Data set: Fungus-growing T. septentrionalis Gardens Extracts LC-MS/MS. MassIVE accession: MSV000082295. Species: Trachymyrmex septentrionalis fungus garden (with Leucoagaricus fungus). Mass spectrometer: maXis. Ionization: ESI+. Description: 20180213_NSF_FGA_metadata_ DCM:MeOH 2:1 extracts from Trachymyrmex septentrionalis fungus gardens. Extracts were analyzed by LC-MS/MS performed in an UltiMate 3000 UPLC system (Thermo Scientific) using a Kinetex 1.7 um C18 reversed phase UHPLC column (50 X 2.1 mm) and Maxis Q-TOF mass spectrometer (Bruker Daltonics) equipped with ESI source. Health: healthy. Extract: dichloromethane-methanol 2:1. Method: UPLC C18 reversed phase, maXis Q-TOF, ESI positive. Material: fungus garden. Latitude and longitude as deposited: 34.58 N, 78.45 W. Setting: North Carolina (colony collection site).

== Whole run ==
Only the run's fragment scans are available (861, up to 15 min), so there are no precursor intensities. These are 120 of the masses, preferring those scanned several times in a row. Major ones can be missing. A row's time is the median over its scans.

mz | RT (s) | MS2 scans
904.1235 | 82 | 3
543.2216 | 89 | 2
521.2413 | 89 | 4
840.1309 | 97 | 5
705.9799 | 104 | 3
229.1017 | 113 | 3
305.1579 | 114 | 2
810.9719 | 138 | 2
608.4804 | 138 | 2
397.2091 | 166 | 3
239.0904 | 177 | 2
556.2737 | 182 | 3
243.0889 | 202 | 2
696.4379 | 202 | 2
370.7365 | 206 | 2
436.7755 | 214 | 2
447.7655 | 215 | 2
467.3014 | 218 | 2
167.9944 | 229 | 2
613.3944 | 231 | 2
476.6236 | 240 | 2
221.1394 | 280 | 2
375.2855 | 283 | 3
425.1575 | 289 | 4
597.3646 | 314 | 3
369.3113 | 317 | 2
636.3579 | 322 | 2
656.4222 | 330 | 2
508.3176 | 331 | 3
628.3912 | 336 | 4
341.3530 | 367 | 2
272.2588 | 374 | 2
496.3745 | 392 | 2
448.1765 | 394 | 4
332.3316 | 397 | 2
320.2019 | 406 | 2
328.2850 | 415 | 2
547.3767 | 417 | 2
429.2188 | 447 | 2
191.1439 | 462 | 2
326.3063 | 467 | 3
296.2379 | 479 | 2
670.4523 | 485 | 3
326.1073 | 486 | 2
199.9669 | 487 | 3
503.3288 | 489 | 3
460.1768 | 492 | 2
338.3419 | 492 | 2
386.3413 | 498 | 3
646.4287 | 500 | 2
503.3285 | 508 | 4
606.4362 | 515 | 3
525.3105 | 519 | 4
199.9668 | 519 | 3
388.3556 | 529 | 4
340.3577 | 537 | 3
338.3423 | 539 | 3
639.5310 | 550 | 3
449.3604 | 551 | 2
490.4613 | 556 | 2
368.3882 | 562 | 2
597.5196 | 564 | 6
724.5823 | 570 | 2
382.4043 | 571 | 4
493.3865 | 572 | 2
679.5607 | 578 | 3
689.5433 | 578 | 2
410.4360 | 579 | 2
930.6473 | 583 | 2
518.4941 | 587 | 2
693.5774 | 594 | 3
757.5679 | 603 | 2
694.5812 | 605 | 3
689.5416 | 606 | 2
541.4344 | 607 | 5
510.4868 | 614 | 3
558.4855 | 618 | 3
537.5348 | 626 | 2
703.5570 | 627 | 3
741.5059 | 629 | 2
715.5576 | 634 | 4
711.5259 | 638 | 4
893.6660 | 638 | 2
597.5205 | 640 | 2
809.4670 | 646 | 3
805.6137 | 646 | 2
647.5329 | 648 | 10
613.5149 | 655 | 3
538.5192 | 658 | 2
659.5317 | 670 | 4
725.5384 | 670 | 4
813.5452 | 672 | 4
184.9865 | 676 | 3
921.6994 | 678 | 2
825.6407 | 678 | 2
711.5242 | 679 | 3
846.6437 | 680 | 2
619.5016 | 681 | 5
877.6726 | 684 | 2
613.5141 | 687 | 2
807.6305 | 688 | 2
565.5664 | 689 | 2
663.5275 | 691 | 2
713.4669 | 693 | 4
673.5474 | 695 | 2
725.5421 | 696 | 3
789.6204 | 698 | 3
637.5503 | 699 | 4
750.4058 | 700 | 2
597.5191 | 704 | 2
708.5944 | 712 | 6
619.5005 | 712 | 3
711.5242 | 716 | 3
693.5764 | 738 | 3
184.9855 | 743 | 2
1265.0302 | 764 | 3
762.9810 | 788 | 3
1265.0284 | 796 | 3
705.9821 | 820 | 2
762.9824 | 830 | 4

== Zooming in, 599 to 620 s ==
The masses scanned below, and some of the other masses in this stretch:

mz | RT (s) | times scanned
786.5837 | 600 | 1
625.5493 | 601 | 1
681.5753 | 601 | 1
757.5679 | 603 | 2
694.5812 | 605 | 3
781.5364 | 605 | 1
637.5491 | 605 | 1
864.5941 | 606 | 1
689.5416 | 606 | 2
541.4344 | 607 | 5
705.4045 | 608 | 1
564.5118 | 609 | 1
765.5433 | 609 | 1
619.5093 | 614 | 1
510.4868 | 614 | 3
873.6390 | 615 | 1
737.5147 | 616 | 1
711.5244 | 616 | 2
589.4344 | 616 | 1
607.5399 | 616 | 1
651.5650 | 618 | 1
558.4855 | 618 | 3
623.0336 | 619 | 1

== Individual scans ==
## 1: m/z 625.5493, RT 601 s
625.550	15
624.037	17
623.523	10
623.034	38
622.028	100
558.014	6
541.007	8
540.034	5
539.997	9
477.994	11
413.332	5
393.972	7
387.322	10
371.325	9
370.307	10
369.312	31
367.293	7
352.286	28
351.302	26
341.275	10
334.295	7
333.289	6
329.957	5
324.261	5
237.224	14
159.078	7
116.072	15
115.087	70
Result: The ion is C37H73N2O5+. Some main peaks are unassigned, so the spectrum may be mixed.

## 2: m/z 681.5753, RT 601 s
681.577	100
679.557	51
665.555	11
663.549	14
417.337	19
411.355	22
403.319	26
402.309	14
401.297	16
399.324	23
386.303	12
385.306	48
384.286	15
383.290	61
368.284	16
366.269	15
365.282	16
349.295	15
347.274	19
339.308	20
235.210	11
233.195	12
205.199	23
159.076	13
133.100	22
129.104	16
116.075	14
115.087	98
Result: Low-mass fragments fit 159.076 C6H11N2O3+, 115.087 C5H11N2O+. Formula: undetermined. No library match.

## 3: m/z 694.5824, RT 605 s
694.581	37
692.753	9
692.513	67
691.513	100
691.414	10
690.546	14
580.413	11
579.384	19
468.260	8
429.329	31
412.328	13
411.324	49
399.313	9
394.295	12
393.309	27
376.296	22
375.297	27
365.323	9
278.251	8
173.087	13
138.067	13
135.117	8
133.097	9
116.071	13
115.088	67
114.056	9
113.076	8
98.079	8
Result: Low-mass fragments fit 135.117 C10H15+, 133.097 C5H13N2O2+, 116.071 C5H10NO2+, 114.056 C5H8NO2+. Formula: undetermined. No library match.

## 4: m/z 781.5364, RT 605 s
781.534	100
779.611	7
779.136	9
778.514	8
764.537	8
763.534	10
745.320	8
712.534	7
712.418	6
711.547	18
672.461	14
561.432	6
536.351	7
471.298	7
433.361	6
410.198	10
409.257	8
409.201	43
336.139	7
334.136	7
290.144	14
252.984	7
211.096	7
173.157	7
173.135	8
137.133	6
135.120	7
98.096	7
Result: Low-mass fragments fit 137.133 C10H17+, 98.096 C6H12N+. Formula: undetermined. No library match.

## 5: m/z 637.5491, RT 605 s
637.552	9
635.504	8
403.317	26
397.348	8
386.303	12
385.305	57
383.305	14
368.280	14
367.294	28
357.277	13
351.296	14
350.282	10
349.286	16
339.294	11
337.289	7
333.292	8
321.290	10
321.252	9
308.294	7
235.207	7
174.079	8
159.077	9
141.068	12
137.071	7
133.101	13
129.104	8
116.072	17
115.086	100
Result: Ion formula probably C38H73N2O5+. Estimated probability 0.51.
Assigned peaks:
- 637.552 precursor
- 403.317 C21H43N2O5+
- 385.305 C21H41N2O4+
- 368.280 C21H38NO4+
- 367.294 C21H39N2O3+
- 357.277 C19H37N2O4+
- 349.286 C21H37N2O2+
- 339.294 C24H37N+•
- 337.289 C25H37+
- 333.292 C21H37N2O+
- 321.290 C20H37N2O+
- 321.252 C19H33N2O2+
- 308.294 C20H38NO+
- 235.207 C16H27O+
- 159.077 C6H11N2O3+
- 137.071 C7H9N2O+
- 133.101 C10H13+
- 129.104 C6H13N2O+
- 115.086 C5H11N2O+

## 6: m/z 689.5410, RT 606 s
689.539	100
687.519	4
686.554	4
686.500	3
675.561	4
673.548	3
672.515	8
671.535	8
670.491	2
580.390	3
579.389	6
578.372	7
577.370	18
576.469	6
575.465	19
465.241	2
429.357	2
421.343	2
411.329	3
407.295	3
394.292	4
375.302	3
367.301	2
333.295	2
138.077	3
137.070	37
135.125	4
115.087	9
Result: Mass differences fit NH3 to 672.515, H2O to 671.535. Low-mass fragments fit 115.087 C5H11N2O+. Formula: undetermined. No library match.

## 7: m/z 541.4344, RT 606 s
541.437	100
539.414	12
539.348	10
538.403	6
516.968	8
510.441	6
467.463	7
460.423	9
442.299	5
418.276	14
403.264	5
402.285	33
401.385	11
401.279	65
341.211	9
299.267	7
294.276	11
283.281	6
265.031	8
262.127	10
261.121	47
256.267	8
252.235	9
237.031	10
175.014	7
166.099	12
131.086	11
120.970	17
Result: Ion formula probably C30H63NaO4P+. Another ion of the same compound would help confirm this.

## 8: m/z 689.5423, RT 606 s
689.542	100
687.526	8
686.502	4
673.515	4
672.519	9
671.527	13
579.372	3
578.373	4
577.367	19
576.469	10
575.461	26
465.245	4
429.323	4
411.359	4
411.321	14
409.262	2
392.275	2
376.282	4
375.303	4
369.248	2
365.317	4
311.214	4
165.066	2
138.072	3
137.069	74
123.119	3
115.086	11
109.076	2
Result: Mass differences fit NH3 to 672.519. Low-mass fragments fit 115.086 C5H11N2O+. Ranked ion formulas (unconfirmed): C36H73N4O8+ 0.31. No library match.

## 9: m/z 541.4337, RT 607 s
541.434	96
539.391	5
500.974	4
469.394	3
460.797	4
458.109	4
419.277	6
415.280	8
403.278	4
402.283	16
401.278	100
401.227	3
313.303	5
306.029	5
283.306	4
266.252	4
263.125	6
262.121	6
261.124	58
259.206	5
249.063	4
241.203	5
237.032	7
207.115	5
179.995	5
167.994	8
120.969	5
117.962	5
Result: Ion formula probably C30H63NaO4P+. Another ion of the same compound would help confirm this. Estimated probability 0.62.
Assigned peaks:
- 541.434 precursor
- 401.278 C20H43NaO4P+

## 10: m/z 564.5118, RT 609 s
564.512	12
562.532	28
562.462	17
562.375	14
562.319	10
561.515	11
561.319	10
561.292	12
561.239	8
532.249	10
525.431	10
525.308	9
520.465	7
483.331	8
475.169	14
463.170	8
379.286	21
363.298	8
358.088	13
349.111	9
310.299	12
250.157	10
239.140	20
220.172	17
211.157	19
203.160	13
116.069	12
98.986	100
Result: Ion formula probably C32H71NO4P+.

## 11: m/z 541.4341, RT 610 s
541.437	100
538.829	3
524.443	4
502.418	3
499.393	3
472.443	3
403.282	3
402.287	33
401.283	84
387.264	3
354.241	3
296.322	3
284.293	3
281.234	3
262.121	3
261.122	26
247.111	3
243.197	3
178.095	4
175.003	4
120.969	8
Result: Ion formula probably C30H63NaO4P+. Another ion of the same compound would help confirm this.

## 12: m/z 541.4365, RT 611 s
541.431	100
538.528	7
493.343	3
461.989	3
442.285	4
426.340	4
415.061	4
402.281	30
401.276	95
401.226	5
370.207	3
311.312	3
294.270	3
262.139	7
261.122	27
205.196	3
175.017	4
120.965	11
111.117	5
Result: Ion formula probably C30H63NaO4P+. Another ion of the same compound would help confirm this.

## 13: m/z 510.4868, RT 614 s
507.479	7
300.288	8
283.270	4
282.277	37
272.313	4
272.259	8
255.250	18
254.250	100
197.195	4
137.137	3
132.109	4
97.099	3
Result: Ranked ion formulas (unconfirmed): C32H64NO3+ 0.72. Assuming C32H64NO3+: assigned ions: 300.288 C18H38NO2+, 282.277 C18H36NO+, 272.259 C16H34NO2+, 254.250 C16H32NO+. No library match.

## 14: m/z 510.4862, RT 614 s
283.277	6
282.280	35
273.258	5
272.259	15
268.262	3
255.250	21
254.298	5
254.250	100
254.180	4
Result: Likely formula C32H63NO3 ([M+H]+, ion C32H64NO3+). Estimated probability 0.94.
Candidates for C32H63NO3 [M+H]+, with the chance of each:
- 2-(hexadecanoylamino)ethyl tetradecanoate, CCCCCCCCCCCCCCCC(=O)NCCOC(=O)CCCCCCCCCCCCC (0.19)
- CCCCCCCCCCCCCCCC(=O)OCCNC(=O)CCCCCCCCCCCCC (in silico) (0.08)
- N-(2-hydroxyethyl)-N-tetradecanoylhexadecanamide, CCCCCCCCCCCCCCCC(=O)N(CCO)C(=O)CCCCCCCCCCCCC (0.04)
- something else (0.69)
Assigned peaks:
- 282.280 C18H36NO+
- 273.258 C20H33+
- 272.259 C16H34NO2+
- 254.250 C16H32NO+

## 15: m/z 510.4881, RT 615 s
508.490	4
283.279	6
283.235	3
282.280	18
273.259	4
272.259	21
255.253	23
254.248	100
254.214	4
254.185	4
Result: Ranked ion formulas (unconfirmed): C32H64NO3+ 0.63. If right, neutral C32H63NO3, [M+H]+. Assuming C32H64NO3+: fragment formulas: 282.280 C18H36NO+, 273.259 C20H33+, 272.259 C16H34NO2+, 254.248 C16H32NO+. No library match.

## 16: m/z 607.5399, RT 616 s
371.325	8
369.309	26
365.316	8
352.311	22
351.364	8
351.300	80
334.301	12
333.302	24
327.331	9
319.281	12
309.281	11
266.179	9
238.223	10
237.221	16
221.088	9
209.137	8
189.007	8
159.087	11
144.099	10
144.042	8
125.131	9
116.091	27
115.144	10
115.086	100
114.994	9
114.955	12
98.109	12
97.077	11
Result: Ion formula probably C37H71N2O4+. Estimated probability 0.81.
Assigned peaks:
- 371.325 C21H43N2O3+
- 369.309 C21H41N2O3+
- 365.316 C22H41N2O2+
- 351.364 C24H47O+
- 351.300 C21H39N2O2+
- 334.301 C21H38N2O+•
- 309.281 C20H37O2+
- 237.221 C16H29O+
- 115.086 C5H11N2O+
- 97.077 C5H9N2+

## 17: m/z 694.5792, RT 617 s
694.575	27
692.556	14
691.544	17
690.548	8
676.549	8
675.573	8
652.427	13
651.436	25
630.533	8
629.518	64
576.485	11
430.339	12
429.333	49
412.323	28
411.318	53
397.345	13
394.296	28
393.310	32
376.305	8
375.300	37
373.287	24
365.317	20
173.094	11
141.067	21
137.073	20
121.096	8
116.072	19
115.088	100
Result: Low-mass fragments fit 115.088 C5H11N2O+. Formula: undetermined. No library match.

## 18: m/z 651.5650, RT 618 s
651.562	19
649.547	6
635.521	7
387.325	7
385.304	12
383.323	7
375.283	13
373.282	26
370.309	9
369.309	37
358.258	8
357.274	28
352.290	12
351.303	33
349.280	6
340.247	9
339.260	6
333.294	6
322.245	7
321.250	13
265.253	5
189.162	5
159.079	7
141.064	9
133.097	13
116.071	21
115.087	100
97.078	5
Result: Low-mass fragments fit 133.097 C5H13N2O2+, 116.071 C5H10NO2+, 115.087 C5H11N2O+. Ranked ion formulas (unconfirmed): C39H75N2O5+ 0.25. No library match.

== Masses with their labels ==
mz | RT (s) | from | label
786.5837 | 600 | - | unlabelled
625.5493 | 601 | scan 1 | probably C37H73N2O5+ (the spectrum may be mixed)
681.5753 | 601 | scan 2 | unlabelled
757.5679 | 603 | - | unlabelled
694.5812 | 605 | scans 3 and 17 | unlabelled
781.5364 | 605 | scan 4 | unlabelled
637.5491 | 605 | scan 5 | tentatively C38H73N2O5+
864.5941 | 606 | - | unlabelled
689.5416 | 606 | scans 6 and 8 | unlabelled
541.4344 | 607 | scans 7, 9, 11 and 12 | tentatively C30H63NaO4P+
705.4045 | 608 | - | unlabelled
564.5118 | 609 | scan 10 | tentatively C32H71NO4P+
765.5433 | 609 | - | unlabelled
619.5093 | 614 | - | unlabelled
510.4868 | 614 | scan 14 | probably C32H63NO3 [M+H]+
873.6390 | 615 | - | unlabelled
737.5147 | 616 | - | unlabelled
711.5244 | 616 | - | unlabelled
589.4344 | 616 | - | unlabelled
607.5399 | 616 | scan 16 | tentatively C37H71N2O4+
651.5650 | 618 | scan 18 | unlabelled
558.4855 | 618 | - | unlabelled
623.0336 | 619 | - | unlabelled